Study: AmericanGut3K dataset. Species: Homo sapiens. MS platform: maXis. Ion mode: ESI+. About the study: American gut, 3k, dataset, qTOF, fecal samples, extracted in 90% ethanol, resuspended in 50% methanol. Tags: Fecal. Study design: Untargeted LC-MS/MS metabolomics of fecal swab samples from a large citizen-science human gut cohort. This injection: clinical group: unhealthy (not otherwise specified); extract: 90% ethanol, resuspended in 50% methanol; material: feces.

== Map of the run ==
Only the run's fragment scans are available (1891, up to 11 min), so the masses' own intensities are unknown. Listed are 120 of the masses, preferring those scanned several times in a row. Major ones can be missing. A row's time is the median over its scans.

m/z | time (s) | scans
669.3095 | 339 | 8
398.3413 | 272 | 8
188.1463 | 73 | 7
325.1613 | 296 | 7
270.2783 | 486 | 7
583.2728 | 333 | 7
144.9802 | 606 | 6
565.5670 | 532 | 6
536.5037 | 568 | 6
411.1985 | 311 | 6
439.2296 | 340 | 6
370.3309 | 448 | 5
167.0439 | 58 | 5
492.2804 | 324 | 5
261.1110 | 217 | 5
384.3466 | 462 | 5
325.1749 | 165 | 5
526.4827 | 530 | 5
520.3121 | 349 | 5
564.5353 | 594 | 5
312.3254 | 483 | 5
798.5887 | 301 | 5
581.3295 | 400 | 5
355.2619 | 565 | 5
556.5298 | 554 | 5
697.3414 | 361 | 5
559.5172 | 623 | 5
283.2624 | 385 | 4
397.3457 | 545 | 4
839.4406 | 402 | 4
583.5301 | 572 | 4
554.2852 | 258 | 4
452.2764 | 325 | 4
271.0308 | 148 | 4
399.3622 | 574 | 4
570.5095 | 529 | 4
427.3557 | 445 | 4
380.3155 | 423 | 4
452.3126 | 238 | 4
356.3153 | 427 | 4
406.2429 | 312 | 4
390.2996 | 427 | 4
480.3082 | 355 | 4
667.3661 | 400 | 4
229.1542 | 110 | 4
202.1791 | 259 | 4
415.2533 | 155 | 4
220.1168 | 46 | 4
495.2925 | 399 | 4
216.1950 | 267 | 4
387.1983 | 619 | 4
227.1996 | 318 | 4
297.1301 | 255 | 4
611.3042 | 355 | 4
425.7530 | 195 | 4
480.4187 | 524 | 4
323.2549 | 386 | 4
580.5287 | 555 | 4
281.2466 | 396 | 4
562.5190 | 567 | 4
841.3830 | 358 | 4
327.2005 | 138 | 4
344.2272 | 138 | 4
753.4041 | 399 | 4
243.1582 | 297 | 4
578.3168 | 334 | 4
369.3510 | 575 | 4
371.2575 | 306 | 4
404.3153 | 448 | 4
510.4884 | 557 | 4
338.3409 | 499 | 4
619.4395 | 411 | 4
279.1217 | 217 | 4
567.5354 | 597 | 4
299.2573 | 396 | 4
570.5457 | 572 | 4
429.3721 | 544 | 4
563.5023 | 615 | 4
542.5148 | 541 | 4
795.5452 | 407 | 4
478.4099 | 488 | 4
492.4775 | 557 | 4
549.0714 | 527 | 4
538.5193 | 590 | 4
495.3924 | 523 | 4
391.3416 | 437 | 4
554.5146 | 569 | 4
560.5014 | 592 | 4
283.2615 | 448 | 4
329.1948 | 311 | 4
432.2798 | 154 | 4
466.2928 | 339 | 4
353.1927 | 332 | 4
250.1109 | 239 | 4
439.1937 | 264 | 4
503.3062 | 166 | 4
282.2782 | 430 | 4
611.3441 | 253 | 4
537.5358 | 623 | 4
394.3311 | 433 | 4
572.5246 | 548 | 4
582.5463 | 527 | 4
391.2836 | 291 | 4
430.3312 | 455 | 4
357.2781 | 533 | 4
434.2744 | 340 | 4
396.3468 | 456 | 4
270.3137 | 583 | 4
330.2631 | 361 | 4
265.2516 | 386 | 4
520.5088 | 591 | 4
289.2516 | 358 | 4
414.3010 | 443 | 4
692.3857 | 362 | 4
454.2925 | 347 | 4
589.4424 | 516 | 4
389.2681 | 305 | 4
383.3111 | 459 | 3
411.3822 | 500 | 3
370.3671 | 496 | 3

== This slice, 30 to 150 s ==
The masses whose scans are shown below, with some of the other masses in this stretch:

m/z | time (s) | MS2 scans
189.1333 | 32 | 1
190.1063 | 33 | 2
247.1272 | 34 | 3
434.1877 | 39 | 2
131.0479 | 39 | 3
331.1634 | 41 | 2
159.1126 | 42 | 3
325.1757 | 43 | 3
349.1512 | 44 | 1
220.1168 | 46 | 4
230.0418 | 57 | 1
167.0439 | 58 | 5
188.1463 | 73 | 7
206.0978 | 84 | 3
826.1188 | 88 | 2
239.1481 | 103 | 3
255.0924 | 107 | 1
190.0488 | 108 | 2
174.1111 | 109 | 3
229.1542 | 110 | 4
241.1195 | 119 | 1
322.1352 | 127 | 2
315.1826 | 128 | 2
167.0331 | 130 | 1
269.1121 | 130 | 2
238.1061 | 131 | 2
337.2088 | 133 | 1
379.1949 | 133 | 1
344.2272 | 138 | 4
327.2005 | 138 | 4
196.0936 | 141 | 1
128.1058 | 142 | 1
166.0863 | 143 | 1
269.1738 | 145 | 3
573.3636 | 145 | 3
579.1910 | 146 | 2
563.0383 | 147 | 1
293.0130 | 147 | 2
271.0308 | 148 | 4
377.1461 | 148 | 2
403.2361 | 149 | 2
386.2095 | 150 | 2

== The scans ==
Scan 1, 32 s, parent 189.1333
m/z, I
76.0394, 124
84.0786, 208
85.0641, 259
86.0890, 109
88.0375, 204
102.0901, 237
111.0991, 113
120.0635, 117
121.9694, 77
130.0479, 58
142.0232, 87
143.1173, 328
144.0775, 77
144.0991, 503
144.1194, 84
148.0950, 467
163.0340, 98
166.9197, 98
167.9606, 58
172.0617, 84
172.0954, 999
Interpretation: Low-mass fragments fit 148.0950 C6H14NO3+, 143.1173 C7H15N2O+, 76.0394 C2H6NO2+.

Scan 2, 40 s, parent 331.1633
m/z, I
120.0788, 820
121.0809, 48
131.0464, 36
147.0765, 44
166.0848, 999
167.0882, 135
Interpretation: [2M+H]+, C9H11NO2, NC(Cc1ccccc1)C(=O)O, Phenylalanine [level 2] No standard was run, so an isomer is possible.
Fragment ions:
166.0848 = C9H12NO2+

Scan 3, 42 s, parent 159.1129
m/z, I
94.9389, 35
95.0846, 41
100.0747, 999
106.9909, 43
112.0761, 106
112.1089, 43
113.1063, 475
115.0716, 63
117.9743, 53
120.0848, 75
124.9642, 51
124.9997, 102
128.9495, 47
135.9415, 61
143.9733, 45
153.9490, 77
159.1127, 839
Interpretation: Ion C7H15N2O2+, likely [M+H]+ of C7H14N2O2; structure open. This scan alone may not settle the call.
Fragment ions:
100.0747 = C5H10NO+ loss of C2H5NO
113.1063 = C6H13N2+ loss of CH2O2
159.1127 = C7H15N2O2+ (precursor)

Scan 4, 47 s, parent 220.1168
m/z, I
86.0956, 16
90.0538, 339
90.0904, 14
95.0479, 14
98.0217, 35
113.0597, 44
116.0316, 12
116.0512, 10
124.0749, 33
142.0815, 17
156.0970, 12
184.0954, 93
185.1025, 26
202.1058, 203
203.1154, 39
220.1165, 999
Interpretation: [M+H]+ of C9H17NO5. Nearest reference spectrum pantothenic acid, CC(C)(CO)C(O)C(=O)NCCC(=O)O; the fit is partial, so an isomer is as likely.
Fragment ions:
90.0538 = C3H8NO2+
95.0479 = C6H7O+
113.0597 = C6H9O2+
124.0749 = C7H10NO+
184.0954 = C9H14NO3+ loss of 2 H2O
202.1058 = C9H16NO4+ loss of H2O
220.1165 = C9H18NO5+ (precursor)

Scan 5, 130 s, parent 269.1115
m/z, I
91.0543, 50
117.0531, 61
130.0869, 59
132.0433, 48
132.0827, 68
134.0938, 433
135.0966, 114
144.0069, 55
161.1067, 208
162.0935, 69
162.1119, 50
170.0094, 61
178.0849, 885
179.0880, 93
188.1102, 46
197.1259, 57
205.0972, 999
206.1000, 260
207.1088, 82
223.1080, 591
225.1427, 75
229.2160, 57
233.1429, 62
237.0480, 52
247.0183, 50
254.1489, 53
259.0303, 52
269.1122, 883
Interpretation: Composition C12H17N2O5+; not identified further. This scan alone may not settle the call.

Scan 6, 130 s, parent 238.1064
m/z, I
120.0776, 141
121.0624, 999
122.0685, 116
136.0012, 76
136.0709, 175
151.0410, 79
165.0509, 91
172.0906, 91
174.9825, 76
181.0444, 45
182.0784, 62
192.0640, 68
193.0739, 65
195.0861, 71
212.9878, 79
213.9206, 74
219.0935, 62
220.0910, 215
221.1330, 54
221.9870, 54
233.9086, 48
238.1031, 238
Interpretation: Composition C12H16NO4+; not identified further. This scan alone may not settle the call. Some main peaks are unassigned, so the spectrum may be mixed.

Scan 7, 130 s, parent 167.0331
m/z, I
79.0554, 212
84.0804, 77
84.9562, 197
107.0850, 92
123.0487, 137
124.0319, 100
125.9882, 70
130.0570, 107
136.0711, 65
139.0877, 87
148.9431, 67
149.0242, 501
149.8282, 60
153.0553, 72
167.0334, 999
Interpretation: No confident match or formula.

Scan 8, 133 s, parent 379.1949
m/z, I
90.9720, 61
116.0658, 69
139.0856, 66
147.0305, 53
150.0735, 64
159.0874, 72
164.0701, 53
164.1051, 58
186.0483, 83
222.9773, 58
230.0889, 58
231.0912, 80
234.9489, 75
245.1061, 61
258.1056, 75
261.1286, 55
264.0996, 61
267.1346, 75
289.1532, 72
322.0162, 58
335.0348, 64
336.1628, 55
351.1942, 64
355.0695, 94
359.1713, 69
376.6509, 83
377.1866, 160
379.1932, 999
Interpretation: Tentative composition C16H28N4NaO5+. Another ion of the same compound would help confirm this.

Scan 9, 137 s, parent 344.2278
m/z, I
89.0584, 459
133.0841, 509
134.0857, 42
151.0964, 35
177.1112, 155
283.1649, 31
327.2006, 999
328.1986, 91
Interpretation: Best structure, with high confidence: heptaethylene glycol, OCCOCCOCCOCCOCCOCCOCCO (C14H30O8, [M+NH4]+).
Fragment ions:
89.0584 = C4H9O2+ from *CCOCCO
133.0841 = C6H13O3+ from *CCOCCOCCO
177.1112 = C8H17O4+ from *CCOCCOCCOCCO
327.2006 = C14H31O8+ loss of NH3
Ranked candidates for C14H30O8 [M+NH4]+:
heptaethylene glycol, OCCOCCOCCOCCOCCOCCOCCO: 0.95
not listed: 0.05

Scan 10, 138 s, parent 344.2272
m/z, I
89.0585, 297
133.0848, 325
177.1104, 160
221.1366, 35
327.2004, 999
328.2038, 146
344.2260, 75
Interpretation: Best structure, with high confidence: heptaethylene glycol, OCCOCCOCCOCCOCCOCCOCCO (C14H30O8, [M+NH4]+).
Fragment ions:
89.0585 = C4H9O2+ from *CCOCCO
133.0848 = C6H13O3+ from *CCOCCOCCO
177.1104 = C8H17O4+ from *CCOCCOCCOCCO
327.2004 = C14H31O8+ loss of NH3
344.2260 = C14H34NO8+ (precursor)
Ranked candidates for C14H30O8 [M+NH4]+:
heptaethylene glycol, OCCOCCOCCOCCOCCOCCOCCO: 0.97
not listed: 0.03

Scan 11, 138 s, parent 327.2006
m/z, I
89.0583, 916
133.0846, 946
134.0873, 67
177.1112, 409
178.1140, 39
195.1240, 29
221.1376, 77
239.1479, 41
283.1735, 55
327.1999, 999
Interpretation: Appears at about the same time as scan 9, and the two masses fit one molecule, C14H30O8, as [M+NH4]+ there and [M+H]+ here. The ion is then C14H31O8+.
Fragment ions:
89.0583 = C4H9O2+
133.0846 = C6H13O3+
177.1112 = C8H17O4+
221.1376 = C10H21O5+
239.1479 = C10H23O6+ loss of C4H8O2
283.1735 = C12H27O7+ loss of C2H4O
327.1999 = C14H31O8+ (precursor)

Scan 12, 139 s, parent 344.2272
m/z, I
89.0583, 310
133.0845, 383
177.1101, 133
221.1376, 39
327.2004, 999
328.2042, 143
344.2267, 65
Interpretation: Best structure, with high confidence: heptaethylene glycol, OCCOCCOCCOCCOCCOCCOCCO (C14H30O8, [M+NH4]+). Likely class: Organooxygen compounds.
Fragment ions:
89.0583 = C4H9O2+ from *CCOCCO
133.0845 = C6H13O3+ from *CCOCCOCCO
177.1101 = C8H17O4+ from *CCOCCOCCOCCO
327.2004 = C14H31O8+ loss of NH3
344.2267 = C14H34NO8+ (precursor)
Ranked candidates for C14H30O8 [M+NH4]+:
heptaethylene glycol, OCCOCCOCCOCCOCCOCCOCCO: 0.97
not listed: 0.03

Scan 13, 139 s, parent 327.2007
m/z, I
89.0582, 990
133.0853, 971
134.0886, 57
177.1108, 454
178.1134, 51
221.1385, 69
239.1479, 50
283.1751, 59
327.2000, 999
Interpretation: Appears at about the same time as scan 9, and the two masses fit one molecule, C14H30O8, as [M+NH4]+ there and [M+H]+ here. That would make the ion C14H31O8+.
Fragment ions:
89.0582 = C4H9O2+
133.0853 = C6H13O3+
177.1108 = C8H17O4+
239.1479 = C10H23O6+ loss of C4H8O2
327.2000 = C14H31O8+ (precursor)

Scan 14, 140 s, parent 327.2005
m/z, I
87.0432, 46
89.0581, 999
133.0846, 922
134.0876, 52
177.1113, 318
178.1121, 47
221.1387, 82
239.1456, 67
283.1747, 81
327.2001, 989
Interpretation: Elutes with scan 9, and together they fit one molecule, C14H30O8, as [M+NH4]+ there and [M+H]+ here. Best structure, with high confidence: heptaethylene glycol, OCCOCCOCCOCCOCCOCCOCCO (C14H30O8, [M+H]+).
Fragment ions:
87.0432 = C4H7O2+
89.0581 = C4H9O2+ from *CCOCCO
133.0846 = C6H13O3+ from *CCOCCOCCO
177.1113 = C8H17O4+ from *CCOCCOCCOCCO
327.2001 = C14H31O8+ (precursor)
Ranked candidates for C14H30O8 [M+H]+:
heptaethylene glycol, OCCOCCOCCOCCOCCOCCOCCO: 0.96
not listed: 0.04

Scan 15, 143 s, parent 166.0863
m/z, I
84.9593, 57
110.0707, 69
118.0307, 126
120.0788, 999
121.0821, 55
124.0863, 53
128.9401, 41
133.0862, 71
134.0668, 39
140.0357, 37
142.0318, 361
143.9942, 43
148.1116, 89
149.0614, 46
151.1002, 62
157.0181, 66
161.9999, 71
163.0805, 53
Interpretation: Tentative composition C9H12NO2+.

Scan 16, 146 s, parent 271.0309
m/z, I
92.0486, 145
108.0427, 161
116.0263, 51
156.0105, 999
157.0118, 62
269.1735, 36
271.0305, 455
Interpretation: Putatively sulfamethizole (C9H10N4O2S2, [M+H]+): Cc1nnc(NS(=O)(=O)c2ccc(N)cc2)s1 Regioisomers cannot be ruled out by MS2.
Fragment ions:
92.0486 = C6H6N+ from *c1ccc(N)cc1
108.0427 = C6H6NO+
116.0263 = C3H6N3S+
156.0105 = C6H6NO2S+ from *S(=O)(=O)c1ccc(N)cc1
271.0305 = C9H11N4O2S2+ (precursor)

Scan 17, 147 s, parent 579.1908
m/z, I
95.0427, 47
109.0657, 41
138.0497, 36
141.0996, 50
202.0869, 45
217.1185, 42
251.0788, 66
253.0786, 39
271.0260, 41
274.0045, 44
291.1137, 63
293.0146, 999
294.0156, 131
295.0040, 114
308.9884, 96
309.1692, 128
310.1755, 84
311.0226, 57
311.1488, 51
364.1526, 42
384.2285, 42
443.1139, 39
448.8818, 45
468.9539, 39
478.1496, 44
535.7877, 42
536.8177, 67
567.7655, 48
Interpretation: Unassigned.

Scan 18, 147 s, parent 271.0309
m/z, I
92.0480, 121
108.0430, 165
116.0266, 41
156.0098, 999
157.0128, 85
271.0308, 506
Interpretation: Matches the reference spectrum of sulfamethizole. Formula C9H10N4O2S2, ion [M+H]+, structure Cc1nnc(NS(=O)(=O)c2ccc(N)cc2)s1.
Fragment ions:
92.0480 = C6H6N+ from *c1ccc(N)cc1
108.0430 = C6H6NO+
116.0266 = C3H6N3S+
156.0098 = C6H6NO2S+ from *S(=O)(=O)c1ccc(N)cc1
271.0308 = C9H11N4O2S2+ (precursor)

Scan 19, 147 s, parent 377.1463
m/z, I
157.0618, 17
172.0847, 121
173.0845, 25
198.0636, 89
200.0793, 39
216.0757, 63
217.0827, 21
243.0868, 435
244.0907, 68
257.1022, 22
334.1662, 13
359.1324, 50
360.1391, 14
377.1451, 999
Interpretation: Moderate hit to Riboflavin, Cc1cc2nc3c(=O)[nH]c(=O)nc-3n(CC(O)C(O)C(O)CO)c2cc1C; C17H20N4O6 as [M+H]+. The formula is firmer than the structure.
Fragment ions:
172.0847 = C10H10N3+
200.0793 = C11H10N3O+
243.0868 = C12H11N4O2+
359.1324 = C17H19N4O5+ loss of H2O
377.1451 = C17H21N4O6+ (precursor)

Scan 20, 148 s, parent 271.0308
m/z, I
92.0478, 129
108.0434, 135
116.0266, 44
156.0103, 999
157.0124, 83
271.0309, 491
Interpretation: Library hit: sulfamethizole; C9H10N4O2S2; [M+H]+; Cc1nnc(NS(=O)(=O)c2ccc(N)cc2)s1. Regioisomers cannot be ruled out by MS2.
Fragment ions:
108.0434 = C6H6NO+
116.0266 = C3H6N3S+
156.0103 = C6H6NO2S+ from *S(=O)(=O)c1ccc(N)cc1
271.0309 = C9H11N4O2S2+ (precursor)

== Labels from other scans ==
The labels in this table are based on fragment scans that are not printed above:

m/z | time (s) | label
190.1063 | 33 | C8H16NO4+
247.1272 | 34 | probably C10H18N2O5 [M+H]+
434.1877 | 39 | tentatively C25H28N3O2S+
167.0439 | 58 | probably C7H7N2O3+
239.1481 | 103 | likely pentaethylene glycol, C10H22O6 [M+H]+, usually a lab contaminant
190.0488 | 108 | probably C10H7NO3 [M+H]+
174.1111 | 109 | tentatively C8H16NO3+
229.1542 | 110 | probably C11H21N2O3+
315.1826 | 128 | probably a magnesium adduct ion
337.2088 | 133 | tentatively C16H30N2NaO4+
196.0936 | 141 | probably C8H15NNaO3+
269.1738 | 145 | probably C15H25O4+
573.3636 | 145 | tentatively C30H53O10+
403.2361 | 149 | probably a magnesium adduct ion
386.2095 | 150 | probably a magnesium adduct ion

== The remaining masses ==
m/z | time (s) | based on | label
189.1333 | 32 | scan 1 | no label
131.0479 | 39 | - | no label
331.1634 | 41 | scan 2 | putatively Phenylalanine, C9H11NO2 [2M+H]+
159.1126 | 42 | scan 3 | probably C7H14N2O2 [M+H]+
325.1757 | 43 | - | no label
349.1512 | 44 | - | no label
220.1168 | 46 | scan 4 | tentatively pantothenic acid or an isomer, C9H17NO5 [M+H]+
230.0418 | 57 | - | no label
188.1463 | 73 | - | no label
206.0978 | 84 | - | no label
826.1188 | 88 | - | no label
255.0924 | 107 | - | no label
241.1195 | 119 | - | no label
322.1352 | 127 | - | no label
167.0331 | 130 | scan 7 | no label
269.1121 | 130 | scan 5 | probably C12H17N2O5+
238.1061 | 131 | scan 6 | probably C12H16NO4+ (the spectrum may be mixed)
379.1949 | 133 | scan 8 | tentatively C16H28N4NaO5+
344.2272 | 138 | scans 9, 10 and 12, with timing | probably [M+NH4]+ of the molecule that gives 327.2005 (heptaethylene glycol), usually a lab contaminant
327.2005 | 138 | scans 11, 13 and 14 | heptaethylene glycol, C14H30O8 [M+H]+, usually a lab contaminant
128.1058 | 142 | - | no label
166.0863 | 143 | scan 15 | tentatively C9H12NO2+
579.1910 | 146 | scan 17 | no label
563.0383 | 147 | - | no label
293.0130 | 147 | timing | probably [M+Na]+ of the molecule that gives 271.0308 (putatively sulfamethizole), often an added standard
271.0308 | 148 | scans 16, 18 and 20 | putatively sulfamethizole, C9H10N4O2S2 [M+H]+, often an added standard
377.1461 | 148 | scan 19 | tentatively Riboflavin or an isomer, C17H20N4O6 [M+H]+

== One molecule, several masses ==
- At 138 s, 2 masses probably come from one molecule, heptaethylene glycol (C14H30O8), usually a lab contaminant: 327.2005 [M+H]+ and 344.2272 [M+NH4]+.
- At 148 s, 2 masses probably come from one molecule, putatively sulfamethizole (C9H10N4O2S2), often an added standard: 271.0308 [M+H]+ and 293.0130 [M+Na]+.